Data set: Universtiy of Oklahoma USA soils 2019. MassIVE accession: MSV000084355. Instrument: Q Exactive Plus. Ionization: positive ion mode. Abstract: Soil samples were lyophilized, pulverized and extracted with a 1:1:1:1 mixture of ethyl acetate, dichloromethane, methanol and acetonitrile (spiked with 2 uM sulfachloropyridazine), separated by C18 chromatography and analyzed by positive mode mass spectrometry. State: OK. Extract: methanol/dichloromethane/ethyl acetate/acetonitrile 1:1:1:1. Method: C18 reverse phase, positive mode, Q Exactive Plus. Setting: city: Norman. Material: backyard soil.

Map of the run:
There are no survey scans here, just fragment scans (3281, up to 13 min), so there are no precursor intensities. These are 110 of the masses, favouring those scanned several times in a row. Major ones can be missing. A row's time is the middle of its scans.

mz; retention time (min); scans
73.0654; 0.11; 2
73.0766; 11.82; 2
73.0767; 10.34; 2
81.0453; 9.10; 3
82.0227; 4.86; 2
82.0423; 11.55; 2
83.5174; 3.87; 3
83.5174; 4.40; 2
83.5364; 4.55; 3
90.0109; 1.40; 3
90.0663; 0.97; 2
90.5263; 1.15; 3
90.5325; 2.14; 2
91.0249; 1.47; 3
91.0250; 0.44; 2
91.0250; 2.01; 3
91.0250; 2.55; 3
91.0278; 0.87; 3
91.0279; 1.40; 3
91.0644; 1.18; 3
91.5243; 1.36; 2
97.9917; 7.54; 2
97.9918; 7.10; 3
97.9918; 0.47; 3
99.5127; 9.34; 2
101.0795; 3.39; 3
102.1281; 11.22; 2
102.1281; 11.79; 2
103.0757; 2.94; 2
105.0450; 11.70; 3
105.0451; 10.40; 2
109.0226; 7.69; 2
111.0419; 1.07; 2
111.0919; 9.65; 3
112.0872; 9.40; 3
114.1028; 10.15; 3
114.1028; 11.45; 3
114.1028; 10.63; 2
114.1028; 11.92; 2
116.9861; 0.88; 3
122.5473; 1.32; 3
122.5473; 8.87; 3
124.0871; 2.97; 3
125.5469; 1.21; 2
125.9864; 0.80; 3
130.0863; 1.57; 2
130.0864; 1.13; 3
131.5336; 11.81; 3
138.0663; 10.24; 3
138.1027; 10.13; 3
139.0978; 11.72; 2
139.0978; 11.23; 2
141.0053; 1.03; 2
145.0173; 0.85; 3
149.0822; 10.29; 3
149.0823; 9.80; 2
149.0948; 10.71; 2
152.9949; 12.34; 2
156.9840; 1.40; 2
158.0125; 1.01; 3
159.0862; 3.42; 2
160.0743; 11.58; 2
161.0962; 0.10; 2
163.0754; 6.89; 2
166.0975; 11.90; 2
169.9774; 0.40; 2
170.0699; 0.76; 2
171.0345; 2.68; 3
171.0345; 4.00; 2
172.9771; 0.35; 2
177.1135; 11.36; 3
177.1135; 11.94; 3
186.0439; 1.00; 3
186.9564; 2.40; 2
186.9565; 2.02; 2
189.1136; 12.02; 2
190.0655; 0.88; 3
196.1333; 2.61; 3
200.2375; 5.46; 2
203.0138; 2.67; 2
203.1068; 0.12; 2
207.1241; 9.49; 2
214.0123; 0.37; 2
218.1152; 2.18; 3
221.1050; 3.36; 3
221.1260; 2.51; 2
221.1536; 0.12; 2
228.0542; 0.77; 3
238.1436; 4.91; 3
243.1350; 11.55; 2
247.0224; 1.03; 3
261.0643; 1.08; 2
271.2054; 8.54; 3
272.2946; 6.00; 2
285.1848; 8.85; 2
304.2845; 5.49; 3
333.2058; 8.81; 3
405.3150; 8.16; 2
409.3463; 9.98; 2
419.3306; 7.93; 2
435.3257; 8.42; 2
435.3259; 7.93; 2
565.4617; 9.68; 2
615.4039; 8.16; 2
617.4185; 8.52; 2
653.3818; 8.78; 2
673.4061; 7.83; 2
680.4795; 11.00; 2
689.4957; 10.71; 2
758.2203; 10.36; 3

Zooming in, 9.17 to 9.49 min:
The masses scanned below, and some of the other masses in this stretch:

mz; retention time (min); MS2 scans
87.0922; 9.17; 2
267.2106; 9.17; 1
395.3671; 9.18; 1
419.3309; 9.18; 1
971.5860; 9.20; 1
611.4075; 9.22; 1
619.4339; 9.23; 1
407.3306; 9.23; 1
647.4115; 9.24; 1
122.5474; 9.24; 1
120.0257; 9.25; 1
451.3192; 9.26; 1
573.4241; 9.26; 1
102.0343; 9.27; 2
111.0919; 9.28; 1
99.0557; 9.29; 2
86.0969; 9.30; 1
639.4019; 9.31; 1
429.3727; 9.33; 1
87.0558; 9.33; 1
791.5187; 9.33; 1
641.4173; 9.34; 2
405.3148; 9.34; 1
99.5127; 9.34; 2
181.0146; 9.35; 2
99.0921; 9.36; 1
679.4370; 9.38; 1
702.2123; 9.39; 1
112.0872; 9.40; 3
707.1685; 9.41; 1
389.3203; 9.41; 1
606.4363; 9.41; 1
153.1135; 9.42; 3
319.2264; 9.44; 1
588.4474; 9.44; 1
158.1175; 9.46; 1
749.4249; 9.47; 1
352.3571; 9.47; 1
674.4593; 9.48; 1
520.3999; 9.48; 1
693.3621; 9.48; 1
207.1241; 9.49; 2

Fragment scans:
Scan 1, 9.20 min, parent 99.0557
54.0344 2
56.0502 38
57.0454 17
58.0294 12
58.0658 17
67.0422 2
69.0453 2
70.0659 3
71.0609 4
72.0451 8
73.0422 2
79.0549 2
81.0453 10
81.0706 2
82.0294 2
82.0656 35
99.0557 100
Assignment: The ion is C4H7N2O+.
Fragment ions: 54.0344: C3H4N+ (CH3NO lost) | 56.0502: C3H6N+ (HNCO lost) | 57.0454: C2H5N2+ (C2H2O lost) | 58.0294: C2H4NO+ (C2H3N lost) | 69.0453: C3H5N2+ (CH2O lost) | 71.0609: C3H7N2+ (CO lost) | 72.0451: C3H6NO+ (HCN lost) | 81.0453: C4H5N2+ (H2O lost) | 82.0294: C4H4NO+ (NH3 lost) | 99.0557: precursor

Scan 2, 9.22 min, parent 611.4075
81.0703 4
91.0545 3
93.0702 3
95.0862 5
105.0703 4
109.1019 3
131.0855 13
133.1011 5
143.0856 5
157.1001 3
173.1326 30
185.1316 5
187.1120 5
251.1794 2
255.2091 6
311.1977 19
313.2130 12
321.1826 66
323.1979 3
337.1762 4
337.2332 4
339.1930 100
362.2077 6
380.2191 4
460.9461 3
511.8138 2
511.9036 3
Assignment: Fragments with one fitting formula: 173.1326 C13H17+, 143.0856 C11H11+, 133.1011 C10H13+, 131.0855 C10H11+.

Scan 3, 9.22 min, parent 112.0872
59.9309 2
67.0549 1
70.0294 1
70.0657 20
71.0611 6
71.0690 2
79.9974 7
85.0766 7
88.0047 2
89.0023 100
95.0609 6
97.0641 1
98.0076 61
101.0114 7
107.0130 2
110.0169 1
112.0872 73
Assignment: Likely formula C5H9N3 ([M+H]+, ion C5H10N3+). Much of the strong signal is not assigned to this ion.

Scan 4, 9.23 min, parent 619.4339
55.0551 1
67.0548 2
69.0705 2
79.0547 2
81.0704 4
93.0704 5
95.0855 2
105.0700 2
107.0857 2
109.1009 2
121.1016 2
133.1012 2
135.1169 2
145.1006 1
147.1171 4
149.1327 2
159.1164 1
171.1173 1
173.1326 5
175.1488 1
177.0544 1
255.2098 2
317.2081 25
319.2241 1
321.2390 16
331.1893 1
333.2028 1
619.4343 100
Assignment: Tentative formulas, best first: C35H59N2O7+, score 0.12. Fragments with one fitting formula: 173.1326 C13H17+, 171.1173 C13H15+, 159.1164 C12H15+, 149.1327 C11H17+, 147.1171 C11H15+, 135.1169 C10H15+, 133.1012 C10H13+, 121.1016 C9H13+, 109.1009 C8H13+, 107.0857 C8H11+, 105.0700 C8H9+, 95.0855 C7H11+, 93.0704 C7H9+, 81.0704 C6H9+, 79.0547 C6H7+, 69.0705 C5H9+, 67.0548 C5H7+.

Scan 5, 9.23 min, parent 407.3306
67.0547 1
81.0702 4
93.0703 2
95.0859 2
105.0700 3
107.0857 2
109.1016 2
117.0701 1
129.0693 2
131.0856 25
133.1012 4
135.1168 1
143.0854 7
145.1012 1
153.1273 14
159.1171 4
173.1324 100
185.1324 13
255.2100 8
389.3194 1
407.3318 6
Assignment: The ion is C29H43O+. Class: Prenol lipids.
Fragment ions: 81.0702: C6H9+ | 131.0856: C10H11+ | 143.0854: C11H11+ | 153.1273: C10H17O+ | 159.1171: C12H15+ | 173.1324: C13H17+ | 185.1324: C14H17+ | 255.2100: C19H27+ | 407.3318: precursor

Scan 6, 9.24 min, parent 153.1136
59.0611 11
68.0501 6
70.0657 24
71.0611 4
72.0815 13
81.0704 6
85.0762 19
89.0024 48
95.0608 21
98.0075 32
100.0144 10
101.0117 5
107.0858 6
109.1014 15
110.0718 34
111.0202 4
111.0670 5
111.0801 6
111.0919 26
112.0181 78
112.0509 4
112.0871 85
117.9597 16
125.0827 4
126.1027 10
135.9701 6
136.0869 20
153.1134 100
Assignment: The ion is C7H13N4+.
Fragment ions: 59.0611: C2H7N2+ (C5H6N2 lost) | 68.0501: C4H6N+ (C3H7N3 lost) | 70.0657: C4H8N+ (C3H5N3 lost) | 71.0611: C3H7N2+ (C4H6N2 lost) | 72.0815: C4H10N+ (C3H3N3 lost) | 85.0762: C4H9N2+ (C3H4N2 lost) | 95.0608: C5H7N2+ (C2H6N2 lost) | 110.0718: C5H8N3+ (C2H5N lost) | 111.0670: C4H7N4+ (C3H6 lost) | 111.0919: C6H11N2+ (CH2N2 lost) | 112.0871: C5H10N3+ (C2H3N lost) | 125.0827: C5H9N4+ (C2H4 lost) | 126.1027: C6H12N3+ (HCN lost) | 136.0869: C7H10N3+ (NH3 lost) | 153.1134: precursor

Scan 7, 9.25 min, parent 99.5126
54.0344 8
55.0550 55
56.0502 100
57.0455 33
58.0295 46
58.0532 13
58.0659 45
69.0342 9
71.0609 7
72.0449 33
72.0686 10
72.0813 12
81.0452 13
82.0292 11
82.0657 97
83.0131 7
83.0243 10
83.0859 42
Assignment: Unknown.

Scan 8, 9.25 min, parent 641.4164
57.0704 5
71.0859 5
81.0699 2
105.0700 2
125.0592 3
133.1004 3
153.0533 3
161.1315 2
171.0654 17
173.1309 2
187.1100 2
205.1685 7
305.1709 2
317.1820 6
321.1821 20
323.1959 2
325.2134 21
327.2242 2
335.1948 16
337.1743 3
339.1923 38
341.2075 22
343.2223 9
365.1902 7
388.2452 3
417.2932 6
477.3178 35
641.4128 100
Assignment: Fragments with one fitting formula: 105.0700 C8H9+, 71.0859 C5H11+, 57.0704 C4H9+.

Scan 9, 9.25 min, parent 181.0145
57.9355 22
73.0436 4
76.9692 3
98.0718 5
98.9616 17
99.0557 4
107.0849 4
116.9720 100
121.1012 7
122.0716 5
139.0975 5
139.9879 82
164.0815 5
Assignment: Likely inorganic or metal-containing ion.

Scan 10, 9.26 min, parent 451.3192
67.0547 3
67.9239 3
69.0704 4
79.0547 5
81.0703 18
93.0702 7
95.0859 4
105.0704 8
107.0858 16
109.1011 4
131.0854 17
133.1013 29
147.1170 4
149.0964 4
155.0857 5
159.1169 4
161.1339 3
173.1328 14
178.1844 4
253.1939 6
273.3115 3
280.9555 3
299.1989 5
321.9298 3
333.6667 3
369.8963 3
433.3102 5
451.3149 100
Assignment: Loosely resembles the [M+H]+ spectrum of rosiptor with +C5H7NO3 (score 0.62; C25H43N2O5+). Tentative formulas, best first: C30H43O3+, score 0.72. If C30H43O3+: assigned product ions: 433.3102 C30H41O2+, 173.1328 C13H17+, 159.1169 C12H15+, 155.0857 C12H11+, 149.0964 C10H13O+, 147.1170 C11H15+, 133.1013 C10H13+, 131.0854 C10H11+, 109.1011 C8H13+, 107.0858 C8H11+, 105.0704 C8H9+, 95.0859 C7H11+, 93.0702 C7H9+, 81.0703 C6H9+, 79.0547 C6H7+, 69.0704 C5H9+, 67.0547 C5H7+. Mass differences fit H2O to 433.3102.

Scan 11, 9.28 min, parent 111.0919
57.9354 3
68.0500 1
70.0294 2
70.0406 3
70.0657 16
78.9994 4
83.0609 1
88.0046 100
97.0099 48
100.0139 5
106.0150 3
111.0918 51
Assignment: Best ion formula, uncertain: C6H11N2+. May be an in-source fragment. Much of the strong signal is not assigned to this ion.

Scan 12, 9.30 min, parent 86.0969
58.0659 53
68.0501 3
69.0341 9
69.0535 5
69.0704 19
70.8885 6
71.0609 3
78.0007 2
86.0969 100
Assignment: Likely formula C5H11N ([M+H]+, ion C5H12N+).
Candidates for C5H11N [M+H]+, with the chance of each: pentan-3-imine, CCC(=N)CC (6%) | pentan-2-imine, CCCC(C)=N (4%) | other (90%)
Fragment ions: 58.0659: C3H8N+ (C2H4 lost) | 69.0704: C5H9+ (NH3 lost) | 86.0969: precursor

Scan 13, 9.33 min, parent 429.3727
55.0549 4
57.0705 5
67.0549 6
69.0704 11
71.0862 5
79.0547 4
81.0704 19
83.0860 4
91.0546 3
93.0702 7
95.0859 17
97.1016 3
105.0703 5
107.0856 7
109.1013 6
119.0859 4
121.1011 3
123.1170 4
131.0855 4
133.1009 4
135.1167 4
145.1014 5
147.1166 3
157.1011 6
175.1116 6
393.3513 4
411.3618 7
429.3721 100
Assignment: Level 3: related to the [M+H-H2O]+ ion of cholestan-6-oxo-3,5-diol (LMST01010126), CC(C)CCCC(C)C1CCC2C3CC(=O)C4(O)CC(O)CCC4(C)C3CCC12C, with +C2H4 (+28.0313 Da). That gives C29H49O2+. Treat the relationship as a lead only.
Fragment ions: 55.0549: C4H7+ | 57.0705: C4H9+ | 67.0549: C5H7+ | 69.0704: C5H9+ | 71.0862: C5H11+ | 81.0704: C6H9+ | 83.0860: C6H11+ | 93.0702: C7H9+ | 95.0859: C7H11+ | 97.1016: C7H13+ | 105.0703: C8H9+ | 107.0856: C8H11+ | 109.1013: C8H13+ | 119.0859: C9H11+ | 121.1011: C9H13+ | 123.1170: C9H15+ | 131.0855: C10H11+ | 133.1009: C10H13+ | 135.1167: C10H15+ | 145.1014: C11H13+ | 147.1166: C11H15+ | 157.1011: C12H13+ | 175.1116: C12H15O+ | 393.3513: C29H45+ (2 H2O lost) | 411.3618: C29H47O+ (H2O lost) | 429.3721: precursor

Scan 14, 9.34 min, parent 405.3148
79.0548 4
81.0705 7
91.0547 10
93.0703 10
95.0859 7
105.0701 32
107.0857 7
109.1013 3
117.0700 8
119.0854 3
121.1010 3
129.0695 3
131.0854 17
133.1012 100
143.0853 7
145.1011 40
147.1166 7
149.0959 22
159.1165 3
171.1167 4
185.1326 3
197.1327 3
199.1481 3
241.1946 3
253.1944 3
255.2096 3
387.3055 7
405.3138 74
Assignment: Best ion formula, uncertain: C29H41O+.
Fragment ions: 81.0705: C6H9+ | 91.0547: C7H7+ | 93.0703: C7H9+ | 95.0859: C7H11+ | 105.0701: C8H9+ | 107.0857: C8H11+ | 117.0700: C9H9+ | 131.0854: C10H11+ | 133.1012: C10H13+ | 143.0853: C11H11+ | 145.1011: C11H13+ | 147.1166: C11H15+ | 149.0959: C10H13O+ | 387.3055: C29H39+ (H2O lost) | 405.3138: precursor

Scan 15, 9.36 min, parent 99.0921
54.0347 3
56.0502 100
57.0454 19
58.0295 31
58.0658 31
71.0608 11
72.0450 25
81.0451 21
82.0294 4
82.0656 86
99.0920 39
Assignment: The ion is C5H11N2+.
Fragment ions: 56.0502: C3H6N+ (C2H5N lost) | 57.0454: C2H5N2+ (C3H6 lost) | 58.0658: C3H8N+ (C2H3N lost) | 71.0608: C3H7N2+ (C2H4 lost) | 82.0656: C5H8N+ (NH3 lost) | 99.0920: precursor

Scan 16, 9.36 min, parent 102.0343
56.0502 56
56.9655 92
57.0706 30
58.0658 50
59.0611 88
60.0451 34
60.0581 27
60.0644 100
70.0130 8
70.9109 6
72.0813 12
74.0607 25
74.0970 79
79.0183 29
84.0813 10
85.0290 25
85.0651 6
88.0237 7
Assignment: Unknown.

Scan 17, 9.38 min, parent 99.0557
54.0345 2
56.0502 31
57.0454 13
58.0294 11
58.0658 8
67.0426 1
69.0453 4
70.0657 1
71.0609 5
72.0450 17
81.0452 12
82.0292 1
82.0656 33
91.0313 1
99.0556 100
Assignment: The ion is C4H7N2O+.
Fragment ions: 54.0345: C3H4N+ (CH3NO lost) | 56.0502: C3H6N+ (HNCO lost) | 57.0454: C2H5N2+ (C2H2O lost) | 58.0294: C2H4NO+ (C2H3N lost) | 69.0453: C3H5N2+ (CH2O lost) | 71.0609: C3H7N2+ (CO lost) | 72.0450: C3H6NO+ (HCN lost) | 81.0452: C4H5N2+ (H2O lost) | 99.0556: precursor

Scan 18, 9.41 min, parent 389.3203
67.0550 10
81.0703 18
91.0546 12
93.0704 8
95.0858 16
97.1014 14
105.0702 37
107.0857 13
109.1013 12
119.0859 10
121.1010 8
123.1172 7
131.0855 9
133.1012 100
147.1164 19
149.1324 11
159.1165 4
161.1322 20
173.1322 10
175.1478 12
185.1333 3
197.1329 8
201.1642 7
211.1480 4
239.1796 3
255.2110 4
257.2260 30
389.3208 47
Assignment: Best ion formula, uncertain: C29H41+.
Fragment ions: 67.0550: C5H7+ | 81.0703: C6H9+ | 91.0546: C7H7+ | 93.0704: C7H9+ | 95.0858: C7H11+ | 97.1014: C7H13+ | 105.0702: C8H9+ | 107.0857: C8H11+ | 109.1013: C8H13+ | 119.0859: C9H11+ | 121.1010: C9H13+ | 123.1172: C9H15+ | 131.0855: C10H11+ | 133.1012: C10H13+ | 147.1164: C11H15+ | 149.1324: C11H17+ | 159.1165: C12H15+ | 161.1322: C12H17+ | 173.1322: C13H17+ | 175.1478: C13H19+ | 197.1329: C15H17+ | 201.1642: C15H21+ | 211.1480: C16H19+ | 257.2260: C19H29+ | 389.3208: precursor

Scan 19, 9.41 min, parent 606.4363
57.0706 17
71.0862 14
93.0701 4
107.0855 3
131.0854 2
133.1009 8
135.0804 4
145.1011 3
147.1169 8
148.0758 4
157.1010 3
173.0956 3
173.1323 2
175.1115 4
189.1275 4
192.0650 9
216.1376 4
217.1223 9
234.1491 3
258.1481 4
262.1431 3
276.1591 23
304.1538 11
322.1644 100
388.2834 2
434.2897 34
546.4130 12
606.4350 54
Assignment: Tentative formulas, best first: C35H60NO7+, score 0.83. If C35H60NO7+: assigned product ions: 434.2897 C25H40NO5+, 322.1644 C17H24NO5+, 304.1538 C17H22NO4+, 276.1591 C16H22NO3+, 217.1223 C14H17O2+, 192.0650 C10H10NO3+, 175.1115 C12H15O+, 147.1169 C11H15+, 133.1009 C10H13+, 71.0862 C5H11+, 57.0706 C4H9+.

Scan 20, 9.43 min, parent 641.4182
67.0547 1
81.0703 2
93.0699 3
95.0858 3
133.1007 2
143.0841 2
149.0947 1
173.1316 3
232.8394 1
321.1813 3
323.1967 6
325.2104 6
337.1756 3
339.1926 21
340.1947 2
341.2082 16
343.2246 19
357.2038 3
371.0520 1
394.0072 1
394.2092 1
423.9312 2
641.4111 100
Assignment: Fragments with one fitting formula: 133.1007 C10H13+, 95.0858 C7H11+, 93.0699 C7H9+, 81.0703 C6H9+, 67.0547 C5H7+.

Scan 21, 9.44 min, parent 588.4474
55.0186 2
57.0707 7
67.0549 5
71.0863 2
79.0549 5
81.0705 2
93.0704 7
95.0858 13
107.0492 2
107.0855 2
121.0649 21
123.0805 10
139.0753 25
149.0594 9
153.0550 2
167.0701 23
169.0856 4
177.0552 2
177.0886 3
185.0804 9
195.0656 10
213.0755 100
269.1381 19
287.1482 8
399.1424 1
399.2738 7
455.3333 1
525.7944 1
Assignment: Likely formula C32H58O8 ([M+NH4]+, ion C32H62NO8+). Class: Carboxylic acids and derivatives.
Candidates for C32H58O8 [M+NH4]+, with the chance of each: tris(2-ethylhexyl) 2-acetyloxypropane-1,2,3-tricarboxylate, CCCCC(CC)COC(=O)CC(CC(=O)OCC(CC)CCCC)(OC(C)=O)C(=O)OCC(CC)CCCC (27%) | other (73%)
Fragment ions: 57.0707: C4H9+ | 67.0549: C5H7+ | 79.0549: C6H7+ | 93.0704: C7H9+ | 95.0858: C7H11+ | 121.0649: C8H9O+ | 123.0805: C8H11O+ | 139.0753: C8H11O2+ | 149.0594: C9H9O2+ | 167.0701: C9H11O3+ | 169.0856: C9H13O3+ | 185.0804: C9H13O4+ | 195.0656: C10H11O4+ | 213.0755: C10H13O5+ | 269.1381: C14H21O5+ | 287.1482: C14H23O6+ | 399.2738: C22H39O6+

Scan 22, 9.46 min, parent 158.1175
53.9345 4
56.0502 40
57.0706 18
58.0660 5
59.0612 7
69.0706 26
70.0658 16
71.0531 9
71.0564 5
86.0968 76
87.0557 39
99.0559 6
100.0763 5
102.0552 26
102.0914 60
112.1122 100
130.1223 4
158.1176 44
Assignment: Likely formula C8H15NO2 ([M+H]+, ion C8H16NO2+).
Fragment ions: 56.0502: C3H6N+ | 57.0706: C4H9+ | 58.0660: C3H8N+ | 69.0706: C5H9+ (C3H7NO2 lost) | 70.0658: C4H8N+ (C4H8O2 lost) | 86.0968: C5H12N+ (C3H4O2 lost) | 100.0763: C5H10NO+ (C3H6O lost) | 102.0552: C4H8NO2+ (C4H8 lost) | 102.0914: C5H12NO+ (C3H4O lost) | 112.1122: C7H14N+ (CH2O2 lost) | 130.1223: C7H16NO+ (CO lost) | 158.1176: precursor

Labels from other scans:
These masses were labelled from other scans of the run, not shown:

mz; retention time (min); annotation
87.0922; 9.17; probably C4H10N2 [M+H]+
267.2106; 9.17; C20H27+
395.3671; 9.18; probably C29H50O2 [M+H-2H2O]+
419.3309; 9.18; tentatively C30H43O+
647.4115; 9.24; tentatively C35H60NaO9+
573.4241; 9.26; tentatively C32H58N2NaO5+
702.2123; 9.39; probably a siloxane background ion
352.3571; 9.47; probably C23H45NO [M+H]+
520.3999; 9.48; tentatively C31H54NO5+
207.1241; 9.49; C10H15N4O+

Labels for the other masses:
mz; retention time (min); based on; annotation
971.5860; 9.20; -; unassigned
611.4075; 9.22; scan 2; unassigned
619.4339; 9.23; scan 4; unassigned
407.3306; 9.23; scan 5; C29H43O+
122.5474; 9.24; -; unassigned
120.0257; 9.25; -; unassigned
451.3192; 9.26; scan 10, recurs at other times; unassigned (perhaps background, or a peak's tail)
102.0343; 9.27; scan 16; unassigned
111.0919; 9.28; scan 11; tentatively C6H11N2+ (the spectrum may be mixed)
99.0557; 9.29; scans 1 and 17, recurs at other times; C4H7N2O+ (perhaps background, or a peak's tail)
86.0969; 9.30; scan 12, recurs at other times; probably C5H11N [M+H]+ (perhaps background, or a peak's tail)
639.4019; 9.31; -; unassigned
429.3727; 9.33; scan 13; C29H49O2+
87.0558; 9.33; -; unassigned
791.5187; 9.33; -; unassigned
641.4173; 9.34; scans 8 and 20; unassigned
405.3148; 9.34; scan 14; tentatively C29H41O+
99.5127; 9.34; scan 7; unassigned
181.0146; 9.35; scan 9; probably an inorganic or metal-containing ion
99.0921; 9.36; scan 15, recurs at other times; C5H11N2+ (perhaps background, or a peak's tail)
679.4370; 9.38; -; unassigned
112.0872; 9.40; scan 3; probably C5H9N3 [M+H]+ (the spectrum may be mixed)
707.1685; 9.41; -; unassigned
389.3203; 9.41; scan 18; tentatively C29H41+
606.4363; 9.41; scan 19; unassigned
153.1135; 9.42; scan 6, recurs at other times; C7H13N4+ (perhaps background, or a peak's tail)
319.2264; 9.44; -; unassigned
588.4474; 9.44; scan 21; probably C32H58O8 [M+NH4]+
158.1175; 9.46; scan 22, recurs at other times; probably C8H15NO2 [M+H]+ (perhaps background, or a peak's tail)
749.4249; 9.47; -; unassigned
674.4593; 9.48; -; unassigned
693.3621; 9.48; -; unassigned